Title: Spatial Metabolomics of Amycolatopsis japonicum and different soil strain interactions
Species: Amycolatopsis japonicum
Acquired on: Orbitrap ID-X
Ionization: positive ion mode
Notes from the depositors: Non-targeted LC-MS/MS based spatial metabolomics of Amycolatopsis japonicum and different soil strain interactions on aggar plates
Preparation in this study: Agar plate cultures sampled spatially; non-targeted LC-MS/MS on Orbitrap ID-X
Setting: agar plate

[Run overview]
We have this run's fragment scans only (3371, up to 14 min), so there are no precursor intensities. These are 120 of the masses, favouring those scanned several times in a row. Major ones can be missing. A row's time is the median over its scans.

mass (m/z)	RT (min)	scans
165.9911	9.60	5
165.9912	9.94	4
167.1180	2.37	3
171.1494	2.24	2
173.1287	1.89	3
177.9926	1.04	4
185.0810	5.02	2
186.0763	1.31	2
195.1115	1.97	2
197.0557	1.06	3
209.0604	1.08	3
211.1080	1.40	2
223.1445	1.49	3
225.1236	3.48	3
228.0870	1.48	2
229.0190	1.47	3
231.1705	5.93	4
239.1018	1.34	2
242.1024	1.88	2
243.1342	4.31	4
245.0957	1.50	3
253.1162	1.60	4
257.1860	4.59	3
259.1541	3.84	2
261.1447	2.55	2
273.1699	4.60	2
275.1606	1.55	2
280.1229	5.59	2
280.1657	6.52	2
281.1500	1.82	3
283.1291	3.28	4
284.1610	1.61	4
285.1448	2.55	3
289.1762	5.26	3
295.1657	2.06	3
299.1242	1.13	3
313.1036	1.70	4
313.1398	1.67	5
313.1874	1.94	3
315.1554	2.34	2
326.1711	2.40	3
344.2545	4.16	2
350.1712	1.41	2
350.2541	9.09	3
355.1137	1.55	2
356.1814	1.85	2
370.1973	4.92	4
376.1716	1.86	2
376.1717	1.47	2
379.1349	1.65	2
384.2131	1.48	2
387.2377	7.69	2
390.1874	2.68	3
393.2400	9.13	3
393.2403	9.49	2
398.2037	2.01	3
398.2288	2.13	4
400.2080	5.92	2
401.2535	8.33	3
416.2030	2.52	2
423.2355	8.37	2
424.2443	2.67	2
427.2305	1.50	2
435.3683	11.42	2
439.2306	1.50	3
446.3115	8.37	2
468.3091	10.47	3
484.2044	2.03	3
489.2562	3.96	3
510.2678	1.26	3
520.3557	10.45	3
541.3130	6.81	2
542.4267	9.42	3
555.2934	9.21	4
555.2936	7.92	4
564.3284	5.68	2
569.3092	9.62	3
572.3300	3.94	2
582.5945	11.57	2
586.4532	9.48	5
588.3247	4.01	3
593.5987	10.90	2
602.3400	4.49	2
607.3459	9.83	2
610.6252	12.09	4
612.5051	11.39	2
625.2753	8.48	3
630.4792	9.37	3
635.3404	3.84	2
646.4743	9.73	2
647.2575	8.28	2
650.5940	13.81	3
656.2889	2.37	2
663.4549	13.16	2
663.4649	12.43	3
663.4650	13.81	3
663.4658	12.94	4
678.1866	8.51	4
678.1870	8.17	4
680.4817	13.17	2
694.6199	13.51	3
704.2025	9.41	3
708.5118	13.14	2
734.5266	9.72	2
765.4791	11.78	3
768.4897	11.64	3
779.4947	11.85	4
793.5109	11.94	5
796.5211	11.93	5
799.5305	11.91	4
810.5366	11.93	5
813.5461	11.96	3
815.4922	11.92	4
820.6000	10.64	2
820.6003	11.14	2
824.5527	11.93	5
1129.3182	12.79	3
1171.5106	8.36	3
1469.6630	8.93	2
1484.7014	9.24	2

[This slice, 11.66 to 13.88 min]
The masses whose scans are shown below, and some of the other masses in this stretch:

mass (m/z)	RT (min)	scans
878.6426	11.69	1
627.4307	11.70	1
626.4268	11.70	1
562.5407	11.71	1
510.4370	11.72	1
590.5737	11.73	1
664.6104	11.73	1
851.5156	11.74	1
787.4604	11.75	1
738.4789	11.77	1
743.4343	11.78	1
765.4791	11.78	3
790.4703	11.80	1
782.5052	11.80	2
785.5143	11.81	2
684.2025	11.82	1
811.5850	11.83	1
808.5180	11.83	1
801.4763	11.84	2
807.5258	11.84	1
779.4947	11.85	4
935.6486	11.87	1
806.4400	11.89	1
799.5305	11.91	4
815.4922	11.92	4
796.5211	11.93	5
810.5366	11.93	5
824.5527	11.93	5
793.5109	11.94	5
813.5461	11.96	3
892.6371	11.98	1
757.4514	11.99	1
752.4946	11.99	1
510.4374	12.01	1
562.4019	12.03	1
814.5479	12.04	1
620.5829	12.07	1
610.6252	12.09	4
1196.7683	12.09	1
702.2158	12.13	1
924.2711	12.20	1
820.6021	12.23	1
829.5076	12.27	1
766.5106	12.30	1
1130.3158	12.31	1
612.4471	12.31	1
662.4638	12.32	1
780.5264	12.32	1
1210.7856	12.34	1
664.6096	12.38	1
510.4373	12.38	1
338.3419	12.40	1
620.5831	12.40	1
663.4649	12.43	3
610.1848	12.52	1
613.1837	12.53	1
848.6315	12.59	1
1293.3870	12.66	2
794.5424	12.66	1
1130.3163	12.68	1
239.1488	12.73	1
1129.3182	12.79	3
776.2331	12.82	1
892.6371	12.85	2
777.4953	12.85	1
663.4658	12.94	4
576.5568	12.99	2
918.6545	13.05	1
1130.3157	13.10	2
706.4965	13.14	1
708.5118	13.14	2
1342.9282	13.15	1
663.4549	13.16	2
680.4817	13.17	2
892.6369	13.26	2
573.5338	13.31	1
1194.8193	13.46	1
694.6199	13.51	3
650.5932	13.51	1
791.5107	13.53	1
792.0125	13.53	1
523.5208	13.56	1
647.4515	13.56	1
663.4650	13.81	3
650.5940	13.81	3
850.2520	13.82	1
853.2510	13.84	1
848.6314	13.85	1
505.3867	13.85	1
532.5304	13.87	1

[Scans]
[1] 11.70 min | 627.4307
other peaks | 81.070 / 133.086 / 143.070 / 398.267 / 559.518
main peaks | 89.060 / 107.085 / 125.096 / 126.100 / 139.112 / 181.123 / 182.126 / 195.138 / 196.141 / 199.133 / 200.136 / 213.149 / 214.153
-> Likely formula C34H56O9 ([M+NH4]+, ion C34H60NO9+). Estimated probability 0.89. Class: Macrolides and analogues. The selected precursor is its M+1 isotope peak.

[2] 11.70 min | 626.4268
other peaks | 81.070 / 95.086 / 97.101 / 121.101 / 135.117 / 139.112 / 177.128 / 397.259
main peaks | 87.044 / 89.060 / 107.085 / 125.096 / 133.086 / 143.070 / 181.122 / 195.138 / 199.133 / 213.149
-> Likely formula C34H56O9 ([M+NH4]+, ion C34H60NO9+). Estimated probability 0.92.
Peak formulas, by exact mass:
- 81.070 = C6H9+
- 87.044 = C4H7O2+
- 95.086 = C7H11+
- 97.101 = C7H13+
- 107.085 = C8H11+
- 121.101 = C9H13+
- 125.096 = C8H13O+
- 135.117 = C10H15+
- 139.112 = C9H15O+
- 143.070 = C7H11O3+
- 177.128 = C12H17O+
- 181.122 = C11H17O2+
- 195.138 = C12H19O2+
- 199.133 = C11H19O3+
- 213.149 = C12H21O3+
- 397.259 = C22H37O6+
Ranked candidates for C34H56O9 [M+NH4]+:
- CCC1CC2CCC(O2)C(C)C(=O)OC(C(C)C)CC2CCC(O2)C(C)C(=O)OC(CC)CC2CCC(O2)C(C)C(=O)O1 (in silico) (7%)
- CCC1CC2CCC(O2)C(CC)C(=O)OC(CC)CC2CCC(O2)C(C)C(=O)OC(CC)CC2CCC(O2)C(C)C(=O)O1 (in silico) (3%)
- none of these (90%)

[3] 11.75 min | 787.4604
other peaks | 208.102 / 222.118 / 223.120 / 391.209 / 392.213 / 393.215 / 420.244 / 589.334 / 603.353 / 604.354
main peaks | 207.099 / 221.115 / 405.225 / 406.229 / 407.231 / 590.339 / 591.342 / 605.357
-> The ion is C42H68NaO12+. Estimated probability 0.99.
Peak formulas, by exact mass:
- 207.099 = C10H16NaO3+
- 221.115 = C11H18NaO3+
- 391.209 = C20H32NaO6+
- 405.225 = C21H34NaO6+
- 406.229 = C30H30O+•
- 589.334 = C31H50NaO9+
- 603.353 = C34H51O9+

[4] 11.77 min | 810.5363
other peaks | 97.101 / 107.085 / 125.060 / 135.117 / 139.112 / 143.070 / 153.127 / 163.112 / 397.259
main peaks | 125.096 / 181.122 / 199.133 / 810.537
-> Tentatively CCC1CC2CCC(O2)C(C)C(=O)OC(C(C)C)CC2CCC(O2)C(C)C(=O)OC(CC)CC2CCC(O2)C(C)C(=O)OC(C)CC2CCC(O2)C(C)C(=O)O1 or a related isomer (C44H72O12, [M+NH4]+). Estimated probability 0.53.
Peak formulas, by exact mass:
- 97.101 = C7H13+
- 107.085 = C8H11+
- 125.060 = C7H9O2+
- 125.096 = C8H13O+
- 135.117 = C10H15+
- 143.070 = C7H11O3+
- 163.112 = C11H15O+
- 181.122 = C11H17O2+
- 199.133 = C11H19O3+
- 397.259 = C22H37O6+
- 810.537 = precursor

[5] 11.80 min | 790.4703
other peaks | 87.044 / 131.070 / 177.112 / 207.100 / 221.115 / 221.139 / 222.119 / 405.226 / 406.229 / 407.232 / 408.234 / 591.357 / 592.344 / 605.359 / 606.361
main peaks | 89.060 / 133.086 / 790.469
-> Tentative composition C41H69NNaO12+. Another ion of the same compound would help confirm this. Estimated probability 0.57.
Peak formulas, by exact mass:
- 87.044 = C4H7O2+
- 131.070 = C6H11O3+
- 207.100 = C10H16NaO3+
- 221.115 = C11H18NaO3+
- 406.229 = C30H30O+•
- 408.234 = C20H35NNaO6+
- 592.344 = C30H51NNaO9+
- 790.469 = precursor

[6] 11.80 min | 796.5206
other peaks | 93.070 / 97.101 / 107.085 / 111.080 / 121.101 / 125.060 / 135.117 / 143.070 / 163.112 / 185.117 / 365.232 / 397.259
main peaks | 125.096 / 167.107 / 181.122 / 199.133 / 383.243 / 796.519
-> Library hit: Trinactin; C43H70O12; [M+NH4]+; CCC1CC2CCC(O2)C(C)C(=O)OC(CC)CC2CCC(O2)C(C)C(=O)OC(CC)CC2CCC(O2)C(C)C(=O)OC(C)CC2CCC(O2)C(C)C(=O)O1.
Peak formulas, by exact mass:
- 93.070 = C7H9+
- 107.085 = C8H11+
- 111.080 = C7H11O+
- 121.101 = C9H13+
- 125.096 = C8H13O+
- 135.117 = C10H15+
- 143.070 = C7H11O3+
- 163.112 = C11H15O+
- 167.107 = C10H15O2+
- 181.122 = C11H17O2+
- 185.117 = C10H17O3+
- 199.133 = C11H19O3+
- 365.232 = C21H33O5+
- 383.243 = C21H35O6+
- 397.259 = C22H37O6+
- 796.519 = precursor

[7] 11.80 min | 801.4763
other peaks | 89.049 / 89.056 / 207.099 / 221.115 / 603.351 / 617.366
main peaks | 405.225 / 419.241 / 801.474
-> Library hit: Trinactin; C43H70O12; [M+Na]+; CCC1CC2CCC(O2)C(C)C(=O)OC(CC)CC2CCC(O2)C(C)C(=O)OC(CC)CC2CCC(O2)C(C)C(=O)OC(C)CC2CCC(O2)C(C)C(=O)O1.
Peak formulas, by exact mass:
- 207.099 = C10H16NaO3+
- 221.115 = C11H18NaO3+
- 801.474 = precursor

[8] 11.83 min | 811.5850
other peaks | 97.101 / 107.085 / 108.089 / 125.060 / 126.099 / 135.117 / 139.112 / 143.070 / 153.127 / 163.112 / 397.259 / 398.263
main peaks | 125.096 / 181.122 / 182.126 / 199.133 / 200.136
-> Low-mass fragments fit 163.112 C11H15O+, 143.070 C7H11O3+, 135.117 C10H15+, 125.096 C8H13O+, 107.085 C8H11+, 97.101 C7H13+.

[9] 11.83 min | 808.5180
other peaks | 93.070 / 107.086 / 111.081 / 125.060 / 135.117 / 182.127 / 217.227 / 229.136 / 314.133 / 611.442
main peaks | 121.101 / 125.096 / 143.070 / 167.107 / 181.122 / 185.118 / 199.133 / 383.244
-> Level 3: related to the [M+NH4]+ ion of Dinactin, CCC1CC2CCC(O2)C(C)C(=O)OC(C)CC2CCC(O2)C(C)C(=O)OC(CC)CC2CCC(O2)C(C)C(=O)OC(C)CC2CCC(O2)C(C)C(=O)O1, with +C2H2 (+26.0157 Da). So [M+NH4]+ of C44H70O12. Most simply C2H2 more (two carbons and a double bond), position undetermined. The scaffold is a hypothesis.
Peak formulas, by exact mass:
- 93.070 = C7H9+
- 107.086 = C8H11+
- 111.081 = C7H11O+
- 121.101 = C9H13+
- 125.060 = C7H9O2+
- 125.096 = C8H13O+
- 143.070 = C7H11O3+
- 167.107 = C10H15O2+
- 181.122 = C11H17O2+
- 185.118 = C10H17O3+
- 199.133 = C11H19O3+
- 383.244 = C21H35O6+

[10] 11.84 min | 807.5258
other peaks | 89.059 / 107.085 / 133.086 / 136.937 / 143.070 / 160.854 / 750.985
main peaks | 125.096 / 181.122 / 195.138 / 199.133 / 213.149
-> Tentatively CCC1CC2CCC(O2)C(C)C(=O)OC(C)CC2CCC(O2)C(C)C(=O)OC(C(C)C)CC2CCC(O2)C(C)C(=O)OC(C(C)C)CC2CCC(O2)C(C)C(=O)O1 or a related isomer (C45H74O12, [M+H]+). Estimated probability 0.51.
Peak formulas, by exact mass:
- 107.085 = C8H11+
- 125.096 = C8H13O+
- 143.070 = C7H11O3+
- 181.122 = C11H17O2+
- 195.138 = C12H19O2+
- 199.133 = C11H19O3+
- 213.149 = C12H21O3+

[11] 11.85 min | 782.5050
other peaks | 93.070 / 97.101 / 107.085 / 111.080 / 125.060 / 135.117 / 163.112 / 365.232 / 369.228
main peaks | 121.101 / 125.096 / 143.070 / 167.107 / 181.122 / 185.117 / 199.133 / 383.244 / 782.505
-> [M+NH4]+ of Dinactin (C42H68O12); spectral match. CCC1CC2CCC(O2)C(C)C(=O)OC(C)CC2CCC(O2)C(C)C(=O)OC(CC)CC2CCC(O2)C(C)C(=O)OC(C)CC2CCC(O2)C(C)C(=O)O1.
Peak formulas, by exact mass:
- 93.070 = C7H9+
- 111.080 = C7H11O+
- 121.101 = C9H13+
- 125.096 = C8H13O+
- 143.070 = C7H11O3+
- 163.112 = C11H15O+
- 167.107 = C10H15O2+
- 181.122 = C11H17O2+
- 185.117 = C10H17O3+
- 199.133 = C11H19O3+
- 365.232 = C21H33O5+
- 369.228 = C20H33O6+
- 383.244 = C21H35O6+
- 782.505 = precursor

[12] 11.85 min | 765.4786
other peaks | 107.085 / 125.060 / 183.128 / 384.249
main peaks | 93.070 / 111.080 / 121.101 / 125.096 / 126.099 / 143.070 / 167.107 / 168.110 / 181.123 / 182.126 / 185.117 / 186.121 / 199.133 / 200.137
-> Appears at about the same time as scan 11, and together they fit one molecule, C42H68O12, as [M+NH4]+ there and [M+H]+ here. The ion is then C42H69O12+.
Peak formulas, by exact mass:
- 93.070 = C7H9+
- 107.085 = C8H11+
- 111.080 = C7H11O+
- 121.101 = C9H13+
- 125.060 = C7H9O2+
- 125.096 = C8H13O+
- 143.070 = C7H11O3+
- 167.107 = C10H15O2+
- 181.123 = C11H17O2+
- 185.117 = C10H17O3+
- 199.133 = C11H19O3+

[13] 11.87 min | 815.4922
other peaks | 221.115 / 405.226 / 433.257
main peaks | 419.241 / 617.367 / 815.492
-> Appears at about the same time as scan 4, and the two masses fit one molecule, C44H72O12, as [M+NH4]+ there and [M+Na]+ here. So this ion is probably C44H72NaO12+.
Peak formulas, by exact mass:
- 221.115 = C11H18NaO3+
- 815.492 = precursor

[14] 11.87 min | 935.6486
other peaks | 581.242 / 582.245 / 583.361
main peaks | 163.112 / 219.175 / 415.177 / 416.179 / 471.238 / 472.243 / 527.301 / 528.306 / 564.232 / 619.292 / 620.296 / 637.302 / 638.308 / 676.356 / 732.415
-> Tentative composition C56H88NO10+. The selected precursor is its M+1 isotope peak. Estimated probability 0.75.

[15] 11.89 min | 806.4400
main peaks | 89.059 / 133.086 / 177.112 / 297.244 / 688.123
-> Low-mass fragments fit 133.086 C6H13O3+, 89.059 C4H9O2+. Commonly read as 133.086 (polyethylene glycol unit), 89.059 (polyethylene glycol unit), though other structures fit.

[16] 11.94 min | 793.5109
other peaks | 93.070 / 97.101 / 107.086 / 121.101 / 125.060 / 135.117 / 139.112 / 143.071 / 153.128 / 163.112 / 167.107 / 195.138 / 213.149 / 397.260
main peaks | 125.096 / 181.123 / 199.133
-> Elutes with scan 4, and together they fit one molecule, C44H72O12, as [M+NH4]+ there and [M+H]+ here. The ion is then C44H73O12+.
Peak formulas, by exact mass:
- 93.070 = C7H9+
- 97.101 = C7H13+
- 107.086 = C8H11+
- 121.101 = C9H13+
- 125.060 = C7H9O2+
- 125.096 = C8H13O+
- 135.117 = C10H15+
- 139.112 = C9H15O+
- 143.071 = C7H11O3+
- 153.128 = C10H17O+
- 163.112 = C11H15O+
- 167.107 = C10H15O2+
- 181.123 = C11H17O2+
- 195.138 = C12H19O2+
- 199.133 = C11H19O3+
- 213.149 = C12H21O3+

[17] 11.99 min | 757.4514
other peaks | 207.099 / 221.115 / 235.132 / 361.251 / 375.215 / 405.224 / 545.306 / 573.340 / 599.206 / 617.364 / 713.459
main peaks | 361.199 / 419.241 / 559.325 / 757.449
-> Likely formula C41H66O11 ([M+Na]+, ion C41H66NaO11+). Estimated probability 0.83.
Peak formulas, by exact mass:
- 221.115 = C11H18NaO3+
- 361.199 = C19H30NaO5+
- 375.215 = C20H32NaO5+
- 405.224 = C21H34NaO6+
- 419.241 = C22H36NaO6+
- 545.306 = C29H46NaO8+
- 617.364 = C33H54NaO9+
- 757.449 = precursor

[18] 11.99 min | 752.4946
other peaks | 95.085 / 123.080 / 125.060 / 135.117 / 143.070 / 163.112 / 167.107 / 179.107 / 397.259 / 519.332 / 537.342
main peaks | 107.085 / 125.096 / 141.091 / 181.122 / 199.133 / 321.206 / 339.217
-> Appears at about the same time as scan 17, and together they fit one molecule, C41H66O11, as [M+Na]+ there and [M+NH4]+ here. That would make the ion C41H70NO11+.
Peak formulas, by exact mass:
- 95.085 = C7H11+
- 107.085 = C8H11+
- 123.080 = C8H11O+
- 125.060 = C7H9O2+
- 125.096 = C8H13O+
- 135.117 = C10H15+
- 141.091 = C8H13O2+
- 143.070 = C7H11O3+
- 163.112 = C11H15O+
- 167.107 = C10H15O2+
- 179.107 = C11H15O2+
- 181.122 = C11H17O2+
- 199.133 = C11H19O3+
- 321.206 = C19H29O4+
- 339.217 = C19H31O5+
- 397.259 = C22H37O6+
- 519.332 = C30H47O7+
- 537.342 = C30H49O8+

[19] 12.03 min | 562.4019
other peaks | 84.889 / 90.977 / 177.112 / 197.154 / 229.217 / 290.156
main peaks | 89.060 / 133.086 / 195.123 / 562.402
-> Low-mass fragments fit 133.086 C6H13O3+, 89.060 C4H9O2+. Commonly read as 133.086 (polyethylene glycol unit), 89.060 (polyethylene glycol unit), though other structures fit.

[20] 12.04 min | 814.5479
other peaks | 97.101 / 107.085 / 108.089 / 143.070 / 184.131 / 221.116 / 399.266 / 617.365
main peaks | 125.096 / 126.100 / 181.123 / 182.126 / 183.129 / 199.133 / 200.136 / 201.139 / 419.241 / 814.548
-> Low-mass fragments fit 143.070 C7H11O3+, 125.096 C8H13O+, 107.085 C8H11+, 97.101 C7H13+.

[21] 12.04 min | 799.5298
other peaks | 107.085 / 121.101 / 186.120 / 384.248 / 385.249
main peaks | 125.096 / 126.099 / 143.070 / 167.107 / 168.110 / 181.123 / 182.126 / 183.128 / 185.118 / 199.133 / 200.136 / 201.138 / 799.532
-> Low-mass fragments fit 167.107 C10H15O2+, 143.070 C7H11O3+, 125.096 C8H13O+, 121.101 C9H13+, 107.085 C8H11+.

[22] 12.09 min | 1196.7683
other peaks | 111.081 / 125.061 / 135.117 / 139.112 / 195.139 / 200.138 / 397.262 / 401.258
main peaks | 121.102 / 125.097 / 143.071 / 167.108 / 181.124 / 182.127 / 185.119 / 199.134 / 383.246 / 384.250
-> Low-mass fragments fit 139.112 C9H15O+, 135.117 C10H15+, 111.081 C7H11O+.

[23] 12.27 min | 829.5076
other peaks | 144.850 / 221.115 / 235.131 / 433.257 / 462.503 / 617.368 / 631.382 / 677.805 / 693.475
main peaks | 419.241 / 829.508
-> Tentatively CCC1CC2CCC(O2)C(C)C(=O)OC(C)CC2CCC(O2)C(C)C(=O)OC(C(C)C)CC2CCC(O2)C(C)C(=O)OC(C(C)C)CC2CCC(O2)C(C)C(=O)O1 or a related isomer (C45H74O12, [M+Na]+). Estimated probability 0.51.
Peak formulas, by exact mass:
- 221.115 = C11H18NaO3+
- 235.131 = C12H20NaO3+
- 617.368 = C35H53O9+
- 829.508 = precursor
Ranked candidates for C45H74O12 [M+Na]+:
- CCC1CC2CCC(O2)C(C)C(=O)OC(C)CC2CCC(O2)C(C)C(=O)OC(C(C)C)CC2CCC(O2)C(C)C(=O)OC(C(C)C)CC2CCC(O2)C(C)C(=O)O1 (21%)
- CCC1CC2CCC(O2)C(C)C(=O)OC(C(C)C)CC2CCC(O2)C(C)C(=O)OC(C(C)C)CC2CCC(O2)C(C)C(=O)OC(C)CC2CCC(O2)C(C)C(=O)O1 (12%)
- CCC1CC2CCC(O2)C(C)C(=O)OC(CC)CC2CCC(O2)C(C)C(=O)OC(C(C)C)CC2CCC(O2)C(C)C(=O)OC(CC)CC2CCC(O2)C(C)C(=O)O1 (in silico) (6%)
- none of these (61%)

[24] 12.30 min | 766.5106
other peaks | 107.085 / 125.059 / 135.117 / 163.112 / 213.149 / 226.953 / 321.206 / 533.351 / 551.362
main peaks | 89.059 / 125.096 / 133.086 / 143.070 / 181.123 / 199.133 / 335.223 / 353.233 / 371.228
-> Likely formula C42H68O11 ([M+NH4]+, ion C42H72NO11+). Estimated probability 0.98. Class: Macrolides and analogues.
Peak formulas, by exact mass:
- 107.085 = C8H11+
- 125.059 = C7H9O2+
- 125.096 = C8H13O+
- 135.117 = C10H15+
- 143.070 = C7H11O3+
- 163.112 = C11H15O+
- 181.123 = C11H17O2+
- 199.133 = C11H19O3+
- 213.149 = C12H21O3+
- 321.206 = C19H29O4+
- 335.223 = C20H31O4+
- 353.233 = C20H33O5+
- 371.228 = C16H35O9+

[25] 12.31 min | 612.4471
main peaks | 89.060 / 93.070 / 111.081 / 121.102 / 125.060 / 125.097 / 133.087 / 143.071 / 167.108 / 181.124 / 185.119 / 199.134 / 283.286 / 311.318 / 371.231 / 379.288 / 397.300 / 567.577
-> Tentative composition C34H62NO8+. Estimated probability 0.58.
Peak formulas, by exact mass:
- 93.070 = C7H9+
- 111.081 = C7H11O+
- 121.102 = C9H13+
- 125.060 = C7H9O2+
- 125.097 = C8H13O+
- 185.119 = C13H15N+•
- 371.231 = C19H33NO6+•

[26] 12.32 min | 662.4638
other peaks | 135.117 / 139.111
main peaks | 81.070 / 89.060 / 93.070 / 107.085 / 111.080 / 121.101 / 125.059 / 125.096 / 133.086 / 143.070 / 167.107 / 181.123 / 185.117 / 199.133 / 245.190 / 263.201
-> Tentative composition C38H64NO8+. Estimated probability 0.58.
Peak formulas, by exact mass:
- 81.070 = C6H9+
- 93.070 = C7H9+
- 107.085 = C8H11+
- 111.080 = C7H11O+
- 121.101 = C9H13+
- 125.059 = C7H9O2+
- 125.096 = C8H13O+
- 135.117 = C10H15+
- 139.111 = C9H15O+
- 143.070 = C7H11O3+
- 167.107 = C10H15O2+
- 181.123 = C11H17O2+
- 185.117 = C10H17O3+
- 199.133 = C11H19O3+
- 245.190 = C17H25O+
- 263.201 = C17H27O2+

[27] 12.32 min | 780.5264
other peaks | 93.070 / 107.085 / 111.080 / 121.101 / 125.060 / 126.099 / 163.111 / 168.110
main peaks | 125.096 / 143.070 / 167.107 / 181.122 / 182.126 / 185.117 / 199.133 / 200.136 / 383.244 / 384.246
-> Tentative composition C43H74NO11+. Estimated probability 0.58.
Peak formulas, by exact mass:
- 93.070 = C7H9+
- 107.085 = C8H11+
- 111.080 = C7H11O+
- 121.101 = C9H13+
- 125.060 = C7H9O2+
- 125.096 = C8H13O+
- 143.070 = C7H11O3+
- 163.111 = C11H15O+
- 167.107 = C10H15O2+
- 181.122 = C11H17O2+
- 185.117 = C10H17O3+
- 199.133 = C11H19O3+
- 383.244 = C21H35O6+
- 384.246 = C28H32O+•
Ranked candidates:
- CCC(C(=O)O)C1OC(C(C)C(O)C(C)C(=O)C(CC)C2OC3(C=CC(=O)C4(CCC(C)(C5CCC(O)(CC)C(C)O5)O4)O3)C(C)CC2C)C(C)CC1C as [M+NH4]+ (38%)
- CCC(C(=O)NOC)C1CCC(C)C(C(C)C(O)C(C)C(=O)C(CC)C2OC3(C=CC(O)C4(CCC(C)(C5CCC(O)(CC)C(C)O5)O4)O3)C(C)CC2C)O1 as [M+H]+ (3%)
- none of these (59%)

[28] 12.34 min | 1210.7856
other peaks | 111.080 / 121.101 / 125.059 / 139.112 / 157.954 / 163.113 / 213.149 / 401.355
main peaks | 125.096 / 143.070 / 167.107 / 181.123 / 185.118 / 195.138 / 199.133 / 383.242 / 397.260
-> Low-mass fragments fit 167.107 C10H15O2+, 143.070 C7H11O3+, 139.112 C9H15O+, 125.096 C8H13O+, 121.101 C9H13+.

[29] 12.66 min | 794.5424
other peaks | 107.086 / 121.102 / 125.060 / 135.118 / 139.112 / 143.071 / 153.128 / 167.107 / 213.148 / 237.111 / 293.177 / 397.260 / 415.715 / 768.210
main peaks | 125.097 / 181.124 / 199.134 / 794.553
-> The ion is C44H76NO11+.

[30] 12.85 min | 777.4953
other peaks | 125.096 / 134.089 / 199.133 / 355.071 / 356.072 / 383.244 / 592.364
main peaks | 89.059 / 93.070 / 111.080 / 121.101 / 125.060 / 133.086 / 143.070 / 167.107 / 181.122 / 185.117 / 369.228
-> Low-mass fragments fit 143.070 C7H11O3+, 133.086 C6H13O3+, 125.096 C8H13O+, 125.060 C7H9O2+, 121.101 C9H13+, 111.080 C7H11O+, 93.070 C7H9+, 89.059 C4H9O2+. Commonly read as 133.086 (polyethylene glycol unit), 89.059 (polyethylene glycol unit), though other structures fit.

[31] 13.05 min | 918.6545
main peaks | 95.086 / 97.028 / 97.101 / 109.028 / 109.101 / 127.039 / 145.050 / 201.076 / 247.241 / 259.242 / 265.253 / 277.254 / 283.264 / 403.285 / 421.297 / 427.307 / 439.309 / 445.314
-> Low-mass fragments fit 145.050 C6H9O4+, 127.039 C6H7O3+, 109.101 C8H13+, 109.028 C6H5O2+, 97.101 C7H13+, 97.028 C5H5O2+, 95.086 C7H11+.

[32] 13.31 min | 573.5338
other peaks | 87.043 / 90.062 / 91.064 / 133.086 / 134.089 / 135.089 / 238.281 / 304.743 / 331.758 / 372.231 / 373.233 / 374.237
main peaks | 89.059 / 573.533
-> Tentatively N-[2-(hexadecanoylamino)ethyl]heptadecanamide, CCCCCCCCCCCCCCCCC(=O)NCCNC(=O)CCCCCCCCCCCCCCC or a related isomer (C35H70N2O2, [M+Na]+). Another ion of the same compound would help confirm this. Estimated probability 0.52.
Peak formulas, by exact mass:
- 87.043 = C4H7O2+
- 573.533 = precursor

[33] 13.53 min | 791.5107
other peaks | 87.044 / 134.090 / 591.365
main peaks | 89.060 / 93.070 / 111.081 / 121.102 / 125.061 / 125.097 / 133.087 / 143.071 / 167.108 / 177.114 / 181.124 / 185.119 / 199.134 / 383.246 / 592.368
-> Low-mass fragments fit 93.070 C7H9+, 89.060 C4H9O2+, 87.044 C4H7O2+. Commonly read as 89.060 (polyethylene glycol unit), though other structures fit.

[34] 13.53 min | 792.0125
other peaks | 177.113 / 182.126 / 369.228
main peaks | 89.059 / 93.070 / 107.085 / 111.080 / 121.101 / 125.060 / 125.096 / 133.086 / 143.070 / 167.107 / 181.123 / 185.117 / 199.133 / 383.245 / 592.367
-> Low-mass fragments fit 167.107 C10H15O2+, 143.070 C7H11O3+, 133.086 C6H13O3+, 125.096 C8H13O+, 125.060 C7H9O2+, 121.101 C9H13+, 111.080 C7H11O+, 107.085 C8H11+, 93.070 C7H9+, 89.059 C4H9O2+. Commonly read as 133.086 (polyethylene glycol unit), 89.059 (polyethylene glycol unit), though other structures fit.

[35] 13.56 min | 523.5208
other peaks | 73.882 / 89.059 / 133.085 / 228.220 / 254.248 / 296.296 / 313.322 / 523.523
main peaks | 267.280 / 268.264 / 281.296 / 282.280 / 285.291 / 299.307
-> Likely formula C33H66N2O2 ([M+H]+, ion C33H67N2O2+). Estimated probability 0.97.
Peak formulas, by exact mass:
- 254.248 = C16H32NO+
- 267.280 = C17H35N2+
- 268.264 = C17H34NO+
- 281.296 = C18H37N2+
- 313.322 = C19H41N2O+
- 523.523 = precursor
Ranked candidates for C33H66N2O2 [M+H]+:
- N-[(hexadecanoylamino)methyl]hexadecanamide, CCCCCCCCCCCCCCCC(=O)NCNC(=O)CCCCCCCCCCCCCCC (11%)
- CCCCCCCCCCCCCCCC(=O)NCCNC(=O)CCCCCCCCCCCCCC (in silico) (7%)
- N-[3-(pentadecanoylamino)propyl]pentadecanamide, CCCCCCCCCCCCCCC(=O)NCCCNC(=O)CCCCCCCCCCCCCC (4%)
- none of these (78%)

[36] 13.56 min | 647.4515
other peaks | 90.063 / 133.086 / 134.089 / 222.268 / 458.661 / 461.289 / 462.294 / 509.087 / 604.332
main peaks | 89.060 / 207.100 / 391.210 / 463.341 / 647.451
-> Low-mass fragments fit 133.086 C6H13O3+, 89.060 C4H9O2+. Commonly read as 133.086 (polyethylene glycol unit), 89.060 (polyethylene glycol unit), though other structures fit.

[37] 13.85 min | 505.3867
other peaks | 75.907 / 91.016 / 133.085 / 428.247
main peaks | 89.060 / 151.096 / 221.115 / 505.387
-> Low-mass fragments fit 151.096 C6H15O4+, 89.060 C4H9O2+. Commonly read as 89.060 (polyethylene glycol unit), though other structures fit.

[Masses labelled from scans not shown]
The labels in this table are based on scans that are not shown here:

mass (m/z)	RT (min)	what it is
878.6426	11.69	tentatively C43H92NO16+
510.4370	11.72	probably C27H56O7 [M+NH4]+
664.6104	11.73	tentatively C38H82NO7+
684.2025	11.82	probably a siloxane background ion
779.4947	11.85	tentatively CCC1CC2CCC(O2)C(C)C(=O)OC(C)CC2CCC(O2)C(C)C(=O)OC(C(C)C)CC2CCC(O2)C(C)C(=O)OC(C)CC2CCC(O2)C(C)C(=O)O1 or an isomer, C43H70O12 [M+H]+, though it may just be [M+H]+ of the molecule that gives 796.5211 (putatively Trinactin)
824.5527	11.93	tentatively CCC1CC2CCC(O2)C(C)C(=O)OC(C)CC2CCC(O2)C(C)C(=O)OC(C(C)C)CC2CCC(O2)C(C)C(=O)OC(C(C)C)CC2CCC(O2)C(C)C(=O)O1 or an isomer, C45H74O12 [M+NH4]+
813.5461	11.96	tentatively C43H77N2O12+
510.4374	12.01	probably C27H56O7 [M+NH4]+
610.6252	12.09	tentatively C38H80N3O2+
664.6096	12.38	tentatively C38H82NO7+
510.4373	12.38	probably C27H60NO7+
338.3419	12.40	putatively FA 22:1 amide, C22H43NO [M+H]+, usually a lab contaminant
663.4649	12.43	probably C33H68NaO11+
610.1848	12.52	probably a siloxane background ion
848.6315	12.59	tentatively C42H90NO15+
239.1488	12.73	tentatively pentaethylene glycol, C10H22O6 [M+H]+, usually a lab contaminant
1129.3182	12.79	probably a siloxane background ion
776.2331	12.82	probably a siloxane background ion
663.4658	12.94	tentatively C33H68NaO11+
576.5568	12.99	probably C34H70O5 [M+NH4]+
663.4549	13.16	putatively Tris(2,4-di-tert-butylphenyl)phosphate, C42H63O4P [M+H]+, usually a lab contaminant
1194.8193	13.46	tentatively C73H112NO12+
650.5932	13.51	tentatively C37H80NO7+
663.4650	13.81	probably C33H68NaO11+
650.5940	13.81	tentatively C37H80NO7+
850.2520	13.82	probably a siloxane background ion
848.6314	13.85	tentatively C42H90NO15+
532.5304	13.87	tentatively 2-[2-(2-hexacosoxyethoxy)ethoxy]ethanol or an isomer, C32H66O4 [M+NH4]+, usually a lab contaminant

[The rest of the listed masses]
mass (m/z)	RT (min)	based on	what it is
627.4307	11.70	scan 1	perhaps an isotope peak of C34H60NO9+
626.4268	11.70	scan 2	probably C34H56O9 [M+NH4]+
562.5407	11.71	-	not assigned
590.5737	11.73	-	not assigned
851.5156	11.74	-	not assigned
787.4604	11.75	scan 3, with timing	probably [M+Na]+ of the molecule that gives 782.5052 (putatively Dinactin)
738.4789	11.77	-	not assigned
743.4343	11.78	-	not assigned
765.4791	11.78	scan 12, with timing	probably [M+H]+ of the molecule that gives 782.5052 (putatively Dinactin)
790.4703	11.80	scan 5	tentatively C41H69NNaO12+
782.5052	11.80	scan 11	putatively Dinactin, C42H68O12 [M+NH4]+
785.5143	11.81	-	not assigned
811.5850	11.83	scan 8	not assigned
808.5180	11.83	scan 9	probably C44H70O12 [M+NH4]+
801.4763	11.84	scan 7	putatively Trinactin, C43H70O12 [M+Na]+
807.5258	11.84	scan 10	tentatively CCC1CC2CCC(O2)C(C)C(=O)OC(C)CC2CCC(O2)C(C)C(=O)OC(C(C)C)CC2CCC(O2)C(C)C(=O)OC(C(C)C)CC2CCC(O2)C(C)C(=O)O1 or an isomer, C45H74O12 [M+H]+
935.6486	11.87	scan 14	perhaps an isotope peak of C56H88NO10+
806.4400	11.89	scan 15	not assigned
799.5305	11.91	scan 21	not assigned
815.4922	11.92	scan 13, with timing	probably [M+Na]+ of the molecule that gives 810.5366 (C44H72O12)
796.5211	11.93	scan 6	putatively Trinactin, C43H70O12 [M+NH4]+
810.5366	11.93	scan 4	tentatively CCC1CC2CCC(O2)C(C)C(=O)OC(C(C)C)CC2CCC(O2)C(C)C(=O)OC(CC)CC2CCC(O2)C(C)C(=O)OC(C)CC2CCC(O2)C(C)C(=O)O1 or an isomer, C44H72O12 [M+NH4]+
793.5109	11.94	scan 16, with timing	probably [M+H]+ of the molecule that gives 810.5366 (C44H72O12)
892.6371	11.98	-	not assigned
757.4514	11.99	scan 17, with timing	probably [M+Na]+ of the molecule that gives 752.4946 (C41H66O11)
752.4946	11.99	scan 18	probably C41H66O11 [M+NH4]+
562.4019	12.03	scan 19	not assigned
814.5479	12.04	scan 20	not assigned
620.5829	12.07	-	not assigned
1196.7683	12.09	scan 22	not assigned
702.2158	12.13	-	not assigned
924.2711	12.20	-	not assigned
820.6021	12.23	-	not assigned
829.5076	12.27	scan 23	tentatively CCC1CC2CCC(O2)C(C)C(=O)OC(C)CC2CCC(O2)C(C)C(=O)OC(C(C)C)CC2CCC(O2)C(C)C(=O)OC(C(C)C)CC2CCC(O2)C(C)C(=O)O1 or an isomer, C45H74O12 [M+Na]+
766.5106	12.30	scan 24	probably C42H68O11 [M+NH4]+
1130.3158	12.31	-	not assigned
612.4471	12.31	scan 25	tentatively C34H62NO8+
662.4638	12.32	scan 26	tentatively C38H64NO8+
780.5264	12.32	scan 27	tentatively C43H74NO11+
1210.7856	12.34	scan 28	not assigned
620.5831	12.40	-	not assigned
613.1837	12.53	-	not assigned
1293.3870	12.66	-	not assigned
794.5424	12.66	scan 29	probably C44H76NO11+
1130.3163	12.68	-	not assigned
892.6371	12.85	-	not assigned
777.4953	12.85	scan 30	not assigned
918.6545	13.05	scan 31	not assigned
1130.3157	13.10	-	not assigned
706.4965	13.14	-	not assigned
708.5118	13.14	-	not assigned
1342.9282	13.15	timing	probably [2M+NH4]+ of the molecule that gives 663.4549 (putatively Tris(2,4-di-tert-butylphenyl)phosphate), usually a lab contaminant
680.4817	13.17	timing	probably [M+NH4]+ of the molecule that gives 663.4549 (putatively Tris(2,4-di-tert-butylphenyl)phosphate), usually a lab contaminant
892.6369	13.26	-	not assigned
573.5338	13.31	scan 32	tentatively N-[2-(hexadecanoylamino)ethyl]heptadecanamide or an isomer, C35H70N2O2 [M+Na]+, usually a lab contaminant
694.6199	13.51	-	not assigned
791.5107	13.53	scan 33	not assigned
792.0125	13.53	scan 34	not assigned
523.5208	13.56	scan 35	probably C33H66N2O2 [M+H]+
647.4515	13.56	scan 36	not assigned
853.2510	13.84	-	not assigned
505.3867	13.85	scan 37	not assigned

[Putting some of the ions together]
- At 11.80 min, 3 masses probably come from one molecule, putatively Dinactin (C42H68O12): 782.5052 [M+NH4]+, 765.4791 [M+H]+ and 787.4604 [M+Na]+.
- At 11.93 min, 3 masses probably come from one molecule, tentatively CCC1CC2CCC(O2)C(C)C(=O)OC(C(C)C)CC2CCC(O2)C(C)C(=O)OC(CC)CC2CCC(O2)C(C)C(=O)OC(C)CC2CCC(O2)C(C)C(=O)O1 or an isomer (C44H72O12): 810.5366 [M+NH4]+, 793.5109 [M+H]+ and 815.4922 [M+Na]+.
- At 11.99 min, 2 masses probably come from one molecule, C41H66O11: 752.4946 [M+NH4]+ and 757.4514 [M+Na]+.
- At 13.16 min, 3 masses probably come from one molecule, putatively Tris(2,4-di-tert-butylphenyl)phosphate (C42H63O4P), usually a lab contaminant: 663.4549 [M+H]+, 680.4817 [M+NH4]+ and 1342.9282 [2M+NH4]+.